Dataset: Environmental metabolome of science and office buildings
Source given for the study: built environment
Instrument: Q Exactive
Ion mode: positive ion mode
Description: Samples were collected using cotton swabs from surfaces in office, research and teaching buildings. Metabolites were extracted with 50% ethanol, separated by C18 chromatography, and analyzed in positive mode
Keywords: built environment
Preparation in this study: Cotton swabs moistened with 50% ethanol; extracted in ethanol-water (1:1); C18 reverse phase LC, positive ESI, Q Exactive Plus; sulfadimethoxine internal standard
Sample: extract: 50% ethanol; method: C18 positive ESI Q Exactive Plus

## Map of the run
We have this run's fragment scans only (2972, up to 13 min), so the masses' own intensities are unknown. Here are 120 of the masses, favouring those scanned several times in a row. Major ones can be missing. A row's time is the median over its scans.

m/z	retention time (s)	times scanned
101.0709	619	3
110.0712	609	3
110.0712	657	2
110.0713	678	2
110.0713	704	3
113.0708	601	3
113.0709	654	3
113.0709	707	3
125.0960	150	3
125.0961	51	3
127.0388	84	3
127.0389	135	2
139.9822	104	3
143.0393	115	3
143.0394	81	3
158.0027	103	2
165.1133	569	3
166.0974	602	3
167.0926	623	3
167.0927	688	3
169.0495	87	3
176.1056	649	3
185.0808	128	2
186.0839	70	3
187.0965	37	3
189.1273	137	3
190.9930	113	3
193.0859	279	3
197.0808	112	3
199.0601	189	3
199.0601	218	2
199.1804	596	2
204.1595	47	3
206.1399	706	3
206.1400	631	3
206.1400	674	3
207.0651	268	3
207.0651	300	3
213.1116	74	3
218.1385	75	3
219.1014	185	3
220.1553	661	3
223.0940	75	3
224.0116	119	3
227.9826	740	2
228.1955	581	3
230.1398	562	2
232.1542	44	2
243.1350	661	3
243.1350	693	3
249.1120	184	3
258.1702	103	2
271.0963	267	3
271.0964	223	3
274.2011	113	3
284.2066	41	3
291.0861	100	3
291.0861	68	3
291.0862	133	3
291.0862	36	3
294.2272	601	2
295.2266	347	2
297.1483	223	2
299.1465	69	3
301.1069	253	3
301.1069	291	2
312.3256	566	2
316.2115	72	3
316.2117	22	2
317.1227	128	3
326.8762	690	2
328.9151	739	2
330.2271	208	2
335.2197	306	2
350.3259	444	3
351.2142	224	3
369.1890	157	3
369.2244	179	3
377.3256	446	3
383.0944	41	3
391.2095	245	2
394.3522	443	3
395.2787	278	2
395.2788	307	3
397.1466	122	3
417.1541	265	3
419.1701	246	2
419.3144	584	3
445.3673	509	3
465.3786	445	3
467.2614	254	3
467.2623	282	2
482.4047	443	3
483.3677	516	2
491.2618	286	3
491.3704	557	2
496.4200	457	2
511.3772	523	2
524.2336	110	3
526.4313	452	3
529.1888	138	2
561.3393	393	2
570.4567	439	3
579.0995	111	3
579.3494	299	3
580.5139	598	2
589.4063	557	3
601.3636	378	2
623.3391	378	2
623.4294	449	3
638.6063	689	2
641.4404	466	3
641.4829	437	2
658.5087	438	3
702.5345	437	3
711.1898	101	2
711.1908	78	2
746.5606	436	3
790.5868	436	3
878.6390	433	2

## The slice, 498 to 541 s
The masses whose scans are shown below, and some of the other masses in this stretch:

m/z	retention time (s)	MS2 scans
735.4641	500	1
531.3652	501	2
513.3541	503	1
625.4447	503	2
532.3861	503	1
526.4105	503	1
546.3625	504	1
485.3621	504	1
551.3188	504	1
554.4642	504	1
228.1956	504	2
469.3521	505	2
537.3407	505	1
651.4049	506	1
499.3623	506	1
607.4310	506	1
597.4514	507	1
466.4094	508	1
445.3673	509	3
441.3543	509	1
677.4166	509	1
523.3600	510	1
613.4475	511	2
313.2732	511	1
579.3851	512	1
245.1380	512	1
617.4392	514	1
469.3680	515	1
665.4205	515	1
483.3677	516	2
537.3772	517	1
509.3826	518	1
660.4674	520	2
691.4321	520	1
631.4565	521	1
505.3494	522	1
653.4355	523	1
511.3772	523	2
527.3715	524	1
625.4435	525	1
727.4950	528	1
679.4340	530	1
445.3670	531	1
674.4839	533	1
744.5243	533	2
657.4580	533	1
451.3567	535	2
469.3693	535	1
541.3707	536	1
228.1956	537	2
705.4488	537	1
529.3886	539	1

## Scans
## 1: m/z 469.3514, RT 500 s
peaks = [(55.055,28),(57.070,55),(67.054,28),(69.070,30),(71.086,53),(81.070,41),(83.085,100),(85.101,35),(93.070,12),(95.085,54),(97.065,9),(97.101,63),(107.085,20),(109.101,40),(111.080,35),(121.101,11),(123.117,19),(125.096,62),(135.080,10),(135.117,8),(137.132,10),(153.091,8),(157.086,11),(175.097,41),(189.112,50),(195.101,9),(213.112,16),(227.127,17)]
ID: Ion formula probably C27H49O6+.
Peak formulas, by exact mass:
- 55.055 = C4H7+
- 57.070 = C4H9+
- 67.054 = C5H7+
- 69.070 = C5H9+
- 71.086 = C5H11+
- 81.070 = C6H9+
- 83.085 = C6H11+
- 85.101 = C6H13+
- 93.070 = C7H9+
- 95.085 = C7H11+
- 97.065 = C6H9O+
- 97.101 = C7H13+
- 107.085 = C8H11+
- 109.101 = C8H13+
- 111.080 = C7H11O+
- 123.117 = C9H15+
- 135.080 = C9H11O+
- 135.117 = C10H15+
- 137.132 = C10H17+
- 153.091 = C9H13O2+
- 157.086 = C8H13O3+
- 175.097 = C8H15O4+
- 189.112 = C9H17O4+
- 195.101 = C11H15O3+
- 213.112 = C11H17O4+
- 227.127 = C12H19O4+

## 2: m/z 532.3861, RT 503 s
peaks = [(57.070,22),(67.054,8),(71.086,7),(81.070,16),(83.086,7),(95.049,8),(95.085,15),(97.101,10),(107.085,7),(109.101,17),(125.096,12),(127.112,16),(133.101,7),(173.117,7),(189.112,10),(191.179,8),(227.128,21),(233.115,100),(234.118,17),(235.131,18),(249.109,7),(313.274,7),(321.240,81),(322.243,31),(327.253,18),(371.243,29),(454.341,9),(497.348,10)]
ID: Ion formula probably C28H54NO8+.

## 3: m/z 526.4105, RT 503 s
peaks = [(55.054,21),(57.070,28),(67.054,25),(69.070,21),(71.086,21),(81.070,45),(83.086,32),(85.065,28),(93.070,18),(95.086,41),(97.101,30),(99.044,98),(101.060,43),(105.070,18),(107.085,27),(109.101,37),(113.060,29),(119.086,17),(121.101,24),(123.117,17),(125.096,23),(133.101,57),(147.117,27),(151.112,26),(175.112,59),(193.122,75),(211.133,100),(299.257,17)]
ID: Ion C30H56NO6+, likely [M+NH4]+ of C30H52O6; structure open.
Peak formulas, by exact mass:
- 55.054 = C4H7+
- 57.070 = C4H9+
- 67.054 = C5H7+
- 69.070 = C5H9+
- 71.086 = C5H11+
- 81.070 = C6H9+
- 83.086 = C6H11+
- 85.065 = C5H9O+
- 93.070 = C7H9+
- 95.086 = C7H11+
- 97.101 = C7H13+
- 99.044 = C5H7O2+
- 101.060 = C5H9O2+
- 105.070 = C8H9+
- 107.085 = C8H11+
- 109.101 = C8H13+
- 113.060 = C6H9O2+
- 119.086 = C9H11+
- 123.117 = C9H15+
- 133.101 = C10H13+
- 147.117 = C11H15+
- 151.112 = C10H15O+
- 175.112 = C12H15O+
- 193.122 = C12H17O2+
- 211.133 = C12H19O3+
- 299.257 = C18H35O3+

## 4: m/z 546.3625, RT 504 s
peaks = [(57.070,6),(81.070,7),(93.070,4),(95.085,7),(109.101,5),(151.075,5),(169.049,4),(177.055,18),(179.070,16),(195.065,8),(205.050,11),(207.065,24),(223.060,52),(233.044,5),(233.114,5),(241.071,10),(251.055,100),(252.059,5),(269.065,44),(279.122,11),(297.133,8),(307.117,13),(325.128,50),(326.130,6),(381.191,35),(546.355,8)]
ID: Ion C28H52NO9+, likely [M+NH4]+ of C28H48O9; structure open.
Peak formulas, by exact mass:
- 57.070 = C4H9+
- 81.070 = C6H9+
- 93.070 = C7H9+
- 95.085 = C7H11+
- 109.101 = C8H13+
- 151.075 = C9H11O2+
- 169.049 = C8H9O4+
- 177.055 = C10H9O3+
- 179.070 = C10H11O3+
- 195.065 = C10H11O4+
- 205.050 = C11H9O4+
- 207.065 = C11H11O4+
- 223.060 = C11H11O5+
- 233.044 = C12H9O5+
- 241.071 = C11H13O6+
- 251.055 = C12H11O6+
- 269.065 = C12H13O7+
- 279.122 = C15H19O5+
- 297.133 = C15H21O6+

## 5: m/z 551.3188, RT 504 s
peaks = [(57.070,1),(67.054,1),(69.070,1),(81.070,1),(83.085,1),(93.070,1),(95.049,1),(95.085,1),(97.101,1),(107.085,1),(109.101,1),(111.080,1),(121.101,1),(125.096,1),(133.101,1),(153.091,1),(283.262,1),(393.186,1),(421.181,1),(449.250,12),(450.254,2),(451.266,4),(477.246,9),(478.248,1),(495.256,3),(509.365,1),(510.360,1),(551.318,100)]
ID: Appears at about the same time as scan 4, and the two masses fit one molecule, C28H48O9, as [M+NH4]+ there and [M+Na]+ here. So this ion is probably C28H48NaO9+.
Peak formulas, by exact mass:
- 57.070 = C4H9+
- 67.054 = C5H7+
- 69.070 = C5H9+
- 81.070 = C6H9+
- 83.085 = C6H11+
- 93.070 = C7H9+
- 95.049 = C6H7O+
- 95.085 = C7H11+
- 97.101 = C7H13+
- 107.085 = C8H11+
- 109.101 = C8H13+
- 111.080 = C7H11O+
- 133.101 = C10H13+
- 153.091 = C9H13O2+
- 283.262 = C18H35O2+
- 449.250 = C23H38NaO7+
- 451.266 = C23H40NaO7+
- 477.246 = C24H38NaO8+
- 495.256 = C24H40NaO9+
- 551.318 = C28H48NaO9+ precursor

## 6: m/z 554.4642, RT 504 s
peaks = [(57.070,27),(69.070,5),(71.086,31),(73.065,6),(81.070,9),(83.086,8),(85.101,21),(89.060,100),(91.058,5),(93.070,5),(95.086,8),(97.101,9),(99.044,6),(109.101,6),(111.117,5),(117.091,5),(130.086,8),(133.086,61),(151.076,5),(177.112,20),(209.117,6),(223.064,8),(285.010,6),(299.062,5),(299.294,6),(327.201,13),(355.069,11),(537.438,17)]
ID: Tentatively CCCCCCCCCCCCCCCOCCOCCOCCOCCOCCOCCOCCO or a related isomer (C29H60O8, [M+NH4]+). Class: Organooxygen compounds.
Peak formulas, by exact mass:
- 57.070 = C4H9+
- 69.070 = C5H9+
- 71.086 = C5H11+
- 73.065 = C4H9O+
- 81.070 = C6H9+
- 83.086 = C6H11+
- 85.101 = C6H13+
- 93.070 = C7H9+
- 95.086 = C7H11+
- 97.101 = C7H13+
- 99.044 = C5H7O2+
- 109.101 = C8H13+
- 111.117 = C8H15+
- 117.091 = C6H13O2+
- 151.076 = C9H11O2+
- 209.117 = C12H17O3+
- 299.294 = C19H39O2+
- 327.201 = C14H31O8+

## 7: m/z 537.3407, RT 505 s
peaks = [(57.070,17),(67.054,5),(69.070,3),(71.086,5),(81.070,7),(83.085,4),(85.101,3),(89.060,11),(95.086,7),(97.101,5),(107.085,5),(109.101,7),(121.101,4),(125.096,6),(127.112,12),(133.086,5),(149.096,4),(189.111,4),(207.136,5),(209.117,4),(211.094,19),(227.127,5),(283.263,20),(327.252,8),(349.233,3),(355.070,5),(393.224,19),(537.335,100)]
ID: Small ions: 149.096 C10H13O+, 133.086 C6H13O3+, 127.112 C8H15O+, 109.101 C8H13+, 107.085 C8H11+, 97.101 C7H13+, 95.086 C7H11+, 89.060 C4H9O2+, 85.101 C6H13+, 83.085 C6H11+, 81.070 C6H9+, 71.086 C5H11+, 69.070 C5H9+, 67.054 C5H7+, 57.070 C4H9+. No confident formula. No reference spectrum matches.

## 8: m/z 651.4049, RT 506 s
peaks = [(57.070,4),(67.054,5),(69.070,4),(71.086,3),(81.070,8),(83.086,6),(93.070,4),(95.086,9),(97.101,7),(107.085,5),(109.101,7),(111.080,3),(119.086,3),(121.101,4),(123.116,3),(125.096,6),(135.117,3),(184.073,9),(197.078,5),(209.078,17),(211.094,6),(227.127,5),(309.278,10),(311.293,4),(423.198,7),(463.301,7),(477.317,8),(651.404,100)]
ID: Small ions: 135.117 C10H15+, 123.116 C9H15+, 119.086 C9H11+, 111.080 C7H11O+, 109.101 C8H13+, 107.085 C8H11+, 97.101 C7H13+, 95.086 C7H11+, 93.070 C7H9+, 83.086 C6H11+, 81.070 C6H9+, 71.086 C5H11+, 69.070 C5H9+, 67.054 C5H7+, 57.070 C4H9+. No confident formula. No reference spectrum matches.

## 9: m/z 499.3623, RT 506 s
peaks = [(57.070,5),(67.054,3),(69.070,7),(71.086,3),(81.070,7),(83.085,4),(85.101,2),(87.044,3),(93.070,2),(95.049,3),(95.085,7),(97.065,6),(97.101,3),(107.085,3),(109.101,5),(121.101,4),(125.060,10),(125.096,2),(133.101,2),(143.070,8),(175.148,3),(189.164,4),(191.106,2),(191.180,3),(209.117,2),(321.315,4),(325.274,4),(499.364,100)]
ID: Formula C28H50O7 ([M+H]+), rings plus double bonds: 4. No structure assigned.
Peak formulas, by exact mass:
- 57.070 = C4H9+
- 67.054 = C5H7+
- 69.070 = C5H9+
- 71.086 = C5H11+
- 81.070 = C6H9+
- 83.085 = C6H11+
- 85.101 = C6H13+
- 87.044 = C4H7O2+
- 93.070 = C7H9+
- 95.049 = C6H7O+
- 95.085 = C7H11+
- 97.065 = C6H9O+
- 97.101 = C7H13+
- 107.085 = C8H11+
- 109.101 = C8H13+
- 125.060 = C7H9O2+
- 133.101 = C10H13+
- 143.070 = C7H11O3+
- 175.148 = C13H19+
- 189.164 = C14H21+
- 191.106 = C12H15O2+
- 191.180 = C14H23+
- 209.117 = C12H17O3+
- 321.315 = C22H41O+
- 325.274 = C20H37O3+
- 499.364 = C28H51O7+ precursor

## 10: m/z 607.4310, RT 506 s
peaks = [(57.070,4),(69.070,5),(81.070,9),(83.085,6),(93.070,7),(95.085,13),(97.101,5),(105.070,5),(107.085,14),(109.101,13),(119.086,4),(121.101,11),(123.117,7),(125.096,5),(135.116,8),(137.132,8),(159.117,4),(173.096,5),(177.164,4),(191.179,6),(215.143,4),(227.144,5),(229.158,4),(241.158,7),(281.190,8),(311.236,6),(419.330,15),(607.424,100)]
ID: Small ions: 159.117 C12H15+, 137.132 C10H17+, 135.116 C10H15+, 123.117 C9H15+, 119.086 C9H11+, 109.101 C8H13+, 107.085 C8H11+, 105.070 C8H9+, 97.101 C7H13+, 95.085 C7H11+, 93.070 C7H9+, 83.085 C6H11+, 81.070 C6H9+, 69.070 C5H9+, 57.070 C4H9+. No confident formula. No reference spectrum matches.

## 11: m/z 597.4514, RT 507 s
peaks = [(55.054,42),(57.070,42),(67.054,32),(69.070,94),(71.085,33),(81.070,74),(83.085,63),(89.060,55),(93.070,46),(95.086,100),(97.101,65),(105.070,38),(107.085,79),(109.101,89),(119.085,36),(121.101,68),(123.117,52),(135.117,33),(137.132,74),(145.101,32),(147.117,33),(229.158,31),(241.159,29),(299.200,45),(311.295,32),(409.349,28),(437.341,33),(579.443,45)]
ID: Ion formula probably C38H61O5+. Another ion of the same compound would help confirm this.
Peak formulas, by exact mass:
- 55.054 = C4H7+
- 57.070 = C4H9+
- 67.054 = C5H7+
- 69.070 = C5H9+
- 71.085 = C5H11+
- 81.070 = C6H9+
- 83.085 = C6H11+
- 93.070 = C7H9+
- 95.086 = C7H11+
- 97.101 = C7H13+
- 105.070 = C8H9+
- 107.085 = C8H11+
- 109.101 = C8H13+
- 119.085 = C9H11+
- 123.117 = C9H15+
- 135.117 = C10H15+
- 137.132 = C10H17+
- 145.101 = C11H13+
- 147.117 = C11H15+
- 229.158 = C16H21O+
- 241.159 = C17H21O+
- 299.200 = C20H27O2+
- 311.295 = C20H39O2+
- 437.341 = C30H45O2+

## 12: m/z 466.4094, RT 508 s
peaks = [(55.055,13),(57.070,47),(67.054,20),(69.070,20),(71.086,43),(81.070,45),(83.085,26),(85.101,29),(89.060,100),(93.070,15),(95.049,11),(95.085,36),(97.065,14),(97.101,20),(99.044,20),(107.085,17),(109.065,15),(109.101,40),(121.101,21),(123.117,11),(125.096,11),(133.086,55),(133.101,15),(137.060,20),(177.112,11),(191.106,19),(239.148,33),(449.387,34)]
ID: Ion C25H56NO6+, likely [M+NH4]+ of C25H52O6; structure open.
Candidates for C25H52O6 [M+NH4]+, with the chance of each:
- 0.29 CCCCCCCCCCCCCCCOCCOCCOCCOCCOCCO
- 0.03 CC(C)CCCC(C)CCCC(C)CCOCCOCCOCCOCCOCCO
- 0.68 not listed
Peak formulas, by exact mass:
- 55.055 = C4H7+
- 57.070 = C4H9+
- 67.054 = C5H7+
- 69.070 = C5H9+
- 71.086 = C5H11+
- 81.070 = C6H9+
- 83.085 = C6H11+
- 85.101 = C6H13+
- 93.070 = C7H9+
- 95.049 = C6H7O+
- 95.085 = C7H11+
- 97.065 = C6H9O+
- 97.101 = C7H13+
- 99.044 = C5H7O2+
- 107.085 = C8H11+
- 109.065 = C7H9O+
- 109.101 = C8H13+
- 123.117 = C9H15+
- 133.101 = C10H13+
- 137.060 = C8H9O2+
- 239.148 = C10H23O6+

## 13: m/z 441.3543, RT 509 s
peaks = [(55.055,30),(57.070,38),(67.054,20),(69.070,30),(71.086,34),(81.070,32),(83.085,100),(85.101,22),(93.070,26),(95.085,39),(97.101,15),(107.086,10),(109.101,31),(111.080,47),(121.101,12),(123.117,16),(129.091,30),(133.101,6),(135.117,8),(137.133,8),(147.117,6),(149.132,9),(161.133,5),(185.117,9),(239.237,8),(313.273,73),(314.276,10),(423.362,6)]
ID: Ion C24H50NaO5+, likely [M+Na]+ of C24H50O5; structure open. Another ion of the same compound would help confirm this.
Peak formulas, by exact mass:
- 55.055 = C4H7+
- 57.070 = C4H9+
- 67.054 = C5H7+
- 69.070 = C5H9+
- 71.086 = C5H11+
- 81.070 = C6H9+
- 83.085 = C6H11+
- 85.101 = C6H13+
- 93.070 = C7H9+
- 95.085 = C7H11+
- 97.101 = C7H13+
- 107.086 = C8H11+
- 109.101 = C8H13+
- 111.080 = C7H11O+
- 123.117 = C9H15+
- 129.091 = C7H13O2+
- 133.101 = C10H13+
- 135.117 = C10H15+
- 137.133 = C10H17+
- 147.117 = C11H15+
- 149.132 = C11H17+
- 161.133 = C12H17+
- 185.117 = C10H17O3+
- 239.237 = C16H31O+
- 313.273 = C19H37O3+

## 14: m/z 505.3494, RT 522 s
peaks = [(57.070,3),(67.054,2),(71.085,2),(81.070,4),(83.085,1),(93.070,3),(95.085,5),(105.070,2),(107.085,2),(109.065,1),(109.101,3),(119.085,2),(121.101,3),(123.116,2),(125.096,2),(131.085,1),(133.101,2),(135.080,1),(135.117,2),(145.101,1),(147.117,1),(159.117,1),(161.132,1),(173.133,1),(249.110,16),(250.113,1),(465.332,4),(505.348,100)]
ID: Ion C28H50NaO6+, likely [M+Na]+ of C28H50O6; structure open.
Peak formulas, by exact mass:
- 57.070 = C4H9+
- 67.054 = C5H7+
- 71.085 = C5H11+
- 81.070 = C6H9+
- 83.085 = C6H11+
- 93.070 = C7H9+
- 95.085 = C7H11+
- 105.070 = C8H9+
- 107.085 = C8H11+
- 109.065 = C7H9O+
- 109.101 = C8H13+
- 119.085 = C9H11+
- 123.116 = C9H15+
- 131.085 = C10H11+
- 133.101 = C10H13+
- 135.080 = C9H11O+
- 135.117 = C10H15+
- 145.101 = C11H13+
- 147.117 = C11H15+
- 159.117 = C12H15+
- 161.132 = C12H17+
- 173.133 = C13H17+
- 249.110 = C12H18NaO4+
- 505.348 = C28H50NaO6+ precursor

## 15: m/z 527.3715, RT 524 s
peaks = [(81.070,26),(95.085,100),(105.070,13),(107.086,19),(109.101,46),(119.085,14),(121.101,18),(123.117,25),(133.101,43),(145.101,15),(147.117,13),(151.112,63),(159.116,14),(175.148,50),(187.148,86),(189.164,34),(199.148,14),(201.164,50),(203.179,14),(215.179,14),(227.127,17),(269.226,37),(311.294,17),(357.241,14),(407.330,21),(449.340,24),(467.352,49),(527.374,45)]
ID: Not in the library, but it fragments like 2a-Acetoxy-3,22-stictandione (CC(=O)OC1CC2(C)C(CCC3(C)C2CCC2C4(C)CCC(C)(C)C(=O)C4CCC23C)C(C)(C)C1=O) offset by +27.9949 = +CO. Ion C33H51O5+, neutral C33H50O5. The scaffold is a hypothesis.
Peak formulas, by exact mass:
- 81.070 = C6H9+
- 95.085 = C7H11+
- 105.070 = C8H9+
- 107.086 = C8H11+
- 109.101 = C8H13+
- 119.085 = C9H11+
- 123.117 = C9H15+
- 133.101 = C10H13+
- 145.101 = C11H13+
- 147.117 = C11H15+
- 151.112 = C10H15O+
- 159.116 = C12H15+
- 175.148 = C13H19+
- 187.148 = C14H19+
- 189.164 = C14H21+
- 199.148 = C15H19+
- 201.164 = C15H21+
- 203.179 = C15H23+
- 215.179 = C16H23+
- 449.340 = C31H45O2+
- 467.352 = C31H47O3+
- 527.374 = C33H51O5+ precursor

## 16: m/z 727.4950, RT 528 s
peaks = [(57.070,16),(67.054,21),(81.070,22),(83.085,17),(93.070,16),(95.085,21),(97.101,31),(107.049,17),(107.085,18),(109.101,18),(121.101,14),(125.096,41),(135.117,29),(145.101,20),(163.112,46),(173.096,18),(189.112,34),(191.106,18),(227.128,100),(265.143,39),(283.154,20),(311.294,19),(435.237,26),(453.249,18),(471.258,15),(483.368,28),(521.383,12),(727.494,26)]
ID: Ion formula probably C40H71O11+.
Peak formulas, by exact mass:
- 57.070 = C4H9+
- 67.054 = C5H7+
- 81.070 = C6H9+
- 83.085 = C6H11+
- 93.070 = C7H9+
- 95.085 = C7H11+
- 97.101 = C7H13+
- 107.049 = C7H7O+
- 107.085 = C8H11+
- 109.101 = C8H13+
- 135.117 = C10H15+
- 145.101 = C11H13+
- 163.112 = C11H15O+
- 173.096 = C12H13O+
- 189.112 = C9H17O4+
- 191.106 = C12H15O2+
- 227.128 = C12H19O4+
- 265.143 = C15H21O4+
- 283.154 = C15H23O5+
- 311.294 = C20H39O2+
- 453.249 = C24H37O8+
- 471.258 = C24H39O9+
- 483.368 = C28H51O6+
- 521.383 = C31H53O6+
- 727.494 = C40H71O11+ precursor

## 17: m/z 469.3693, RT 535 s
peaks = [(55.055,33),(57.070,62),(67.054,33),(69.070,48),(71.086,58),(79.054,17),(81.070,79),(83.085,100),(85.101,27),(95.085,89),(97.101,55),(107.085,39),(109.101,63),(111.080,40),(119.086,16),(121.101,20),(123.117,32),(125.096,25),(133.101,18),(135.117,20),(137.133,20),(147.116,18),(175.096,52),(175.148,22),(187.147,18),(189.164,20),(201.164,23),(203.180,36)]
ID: Ion C31H49O3+, likely [M+H]+ of C31H48O3; structure open.
Peak formulas, by exact mass:
- 55.055 = C4H7+
- 57.070 = C4H9+
- 67.054 = C5H7+
- 69.070 = C5H9+
- 71.086 = C5H11+
- 79.054 = C6H7+
- 81.070 = C6H9+
- 83.085 = C6H11+
- 85.101 = C6H13+
- 95.085 = C7H11+
- 97.101 = C7H13+
- 107.085 = C8H11+
- 109.101 = C8H13+
- 111.080 = C7H11O+
- 119.086 = C9H11+
- 123.117 = C9H15+
- 133.101 = C10H13+
- 135.117 = C10H15+
- 137.133 = C10H17+
- 147.116 = C11H15+
- 175.148 = C13H19+
- 187.147 = C14H19+
- 189.164 = C14H21+
- 201.164 = C15H21+
- 203.180 = C15H23+

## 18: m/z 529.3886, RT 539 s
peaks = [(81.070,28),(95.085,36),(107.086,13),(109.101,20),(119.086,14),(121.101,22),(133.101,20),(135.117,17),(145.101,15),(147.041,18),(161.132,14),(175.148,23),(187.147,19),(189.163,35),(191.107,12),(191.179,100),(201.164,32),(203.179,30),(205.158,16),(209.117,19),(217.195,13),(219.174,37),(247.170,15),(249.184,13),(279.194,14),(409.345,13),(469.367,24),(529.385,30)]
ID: Ion C33H53O5+, likely [M+H]+ of C33H52O5; structure open. Class: Prenol lipids.
Candidates for C33H52O5 [M+H]+, with the chance of each:
- 0.23 COC(=O)C12CCC(C)C(C)C1C1=CCC3C4(C)CCC(OC(C)=O)C(C)(C)C4CCC3(C)C1(C)C(O)C2
- 0.03 COC(=O)C1(C)CCC2(C)CCC3(C)C(C(=O)CC4C5(C)CCC(OC(C)=O)C(C)(C)C5CCC43C)C2C1
- 0.03 Methyl 3-O-acetylechinocystate, COC(=O)C12CCC(C)(C)CC1C1=CCC3C4(C)CCC(OC(C)=O)C(C)(C)C4CCC3(C)C1(C)CC2O
- 0.71 not listed
Peak formulas, by exact mass:
- 81.070 = C6H9+
- 95.085 = C7H11+
- 107.086 = C8H11+
- 109.101 = C8H13+
- 119.086 = C9H11+
- 133.101 = C10H13+
- 135.117 = C10H15+
- 145.101 = C11H13+
- 161.132 = C12H17+
- 175.148 = C13H19+
- 187.147 = C14H19+
- 189.163 = C14H21+
- 191.107 = C12H15O2+
- 191.179 = C14H23+
- 201.164 = C15H21+
- 203.179 = C15H23+
- 205.158 = C14H21O+
- 209.117 = C12H17O3+
- 217.195 = C16H25+
- 219.174 = C15H23O+
- 247.170 = C16H23O2+
- 249.184 = C16H25O2+
- 279.194 = C17H27O3+
- 409.345 = C29H45O+
- 469.367 = C31H49O3+
- 529.385 = C33H53O5+ precursor

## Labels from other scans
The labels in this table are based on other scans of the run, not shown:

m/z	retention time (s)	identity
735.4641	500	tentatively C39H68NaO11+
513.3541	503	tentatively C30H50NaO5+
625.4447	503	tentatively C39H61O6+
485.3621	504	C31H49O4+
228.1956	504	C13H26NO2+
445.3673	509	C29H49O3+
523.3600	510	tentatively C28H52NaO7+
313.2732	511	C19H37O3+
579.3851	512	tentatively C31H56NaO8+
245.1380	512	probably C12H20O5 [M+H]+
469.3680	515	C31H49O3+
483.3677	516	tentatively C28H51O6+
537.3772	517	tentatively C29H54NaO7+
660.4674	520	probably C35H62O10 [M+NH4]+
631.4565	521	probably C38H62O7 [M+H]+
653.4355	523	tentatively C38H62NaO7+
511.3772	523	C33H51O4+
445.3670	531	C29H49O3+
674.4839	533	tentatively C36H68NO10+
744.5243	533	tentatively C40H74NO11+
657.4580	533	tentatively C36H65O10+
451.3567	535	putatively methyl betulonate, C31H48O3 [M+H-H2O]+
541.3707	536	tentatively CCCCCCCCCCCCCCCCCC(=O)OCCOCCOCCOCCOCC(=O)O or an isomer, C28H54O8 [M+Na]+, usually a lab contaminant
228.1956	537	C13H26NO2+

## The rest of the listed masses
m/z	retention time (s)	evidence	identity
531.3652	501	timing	probably [M+Na]+ of the molecule that gives 526.4105 (C30H52O6)
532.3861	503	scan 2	tentatively C28H54NO8+
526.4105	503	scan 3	probably C30H52O6 [M+NH4]+
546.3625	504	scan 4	probably C28H48O9 [M+NH4]+
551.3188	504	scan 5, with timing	probably [M+Na]+ of the molecule that gives 546.3625 (C28H48O9)
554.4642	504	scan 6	tentatively CCCCCCCCCCCCCCCOCCOCCOCCOCCOCCOCCOCCO or an isomer, C29H60O8 [M+NH4]+, usually a lab contaminant
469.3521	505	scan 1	tentatively C27H49O6+
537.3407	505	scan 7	unlabelled
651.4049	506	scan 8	unlabelled
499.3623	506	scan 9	probably C28H50O7 [M+H]+
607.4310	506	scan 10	unlabelled
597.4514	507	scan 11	tentatively C38H61O5+
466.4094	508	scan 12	probably C25H52O6 [M+NH4]+
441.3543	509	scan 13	probably C24H50O5 [M+Na]+
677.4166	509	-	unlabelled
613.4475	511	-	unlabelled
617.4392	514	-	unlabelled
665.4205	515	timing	probably [M+Na]+ of the molecule that gives 660.4674 (C35H62O10)
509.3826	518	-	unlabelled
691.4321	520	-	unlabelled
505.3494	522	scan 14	probably C28H50O6 [M+Na]+
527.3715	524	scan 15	C33H51O5+
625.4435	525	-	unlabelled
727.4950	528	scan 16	tentatively C40H71O11+
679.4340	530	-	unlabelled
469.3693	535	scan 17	probably C31H48O3 [M+H]+
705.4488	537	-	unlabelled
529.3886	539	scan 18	probably C33H52O5 [M+H]+

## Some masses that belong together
- At 503 s, 2 masses probably come from one molecule, C30H52O6: 526.4105 [M+NH4]+ and 531.3652 [M+Na]+.
- At 504 s, 2 masses probably come from one molecule, C28H48O9: 546.3625 [M+NH4]+ and 551.3188 [M+Na]+.
- At 520 s, 2 masses probably come from one molecule, C35H62O10: 660.4674 [M+NH4]+ and 665.4205 [M+Na]+.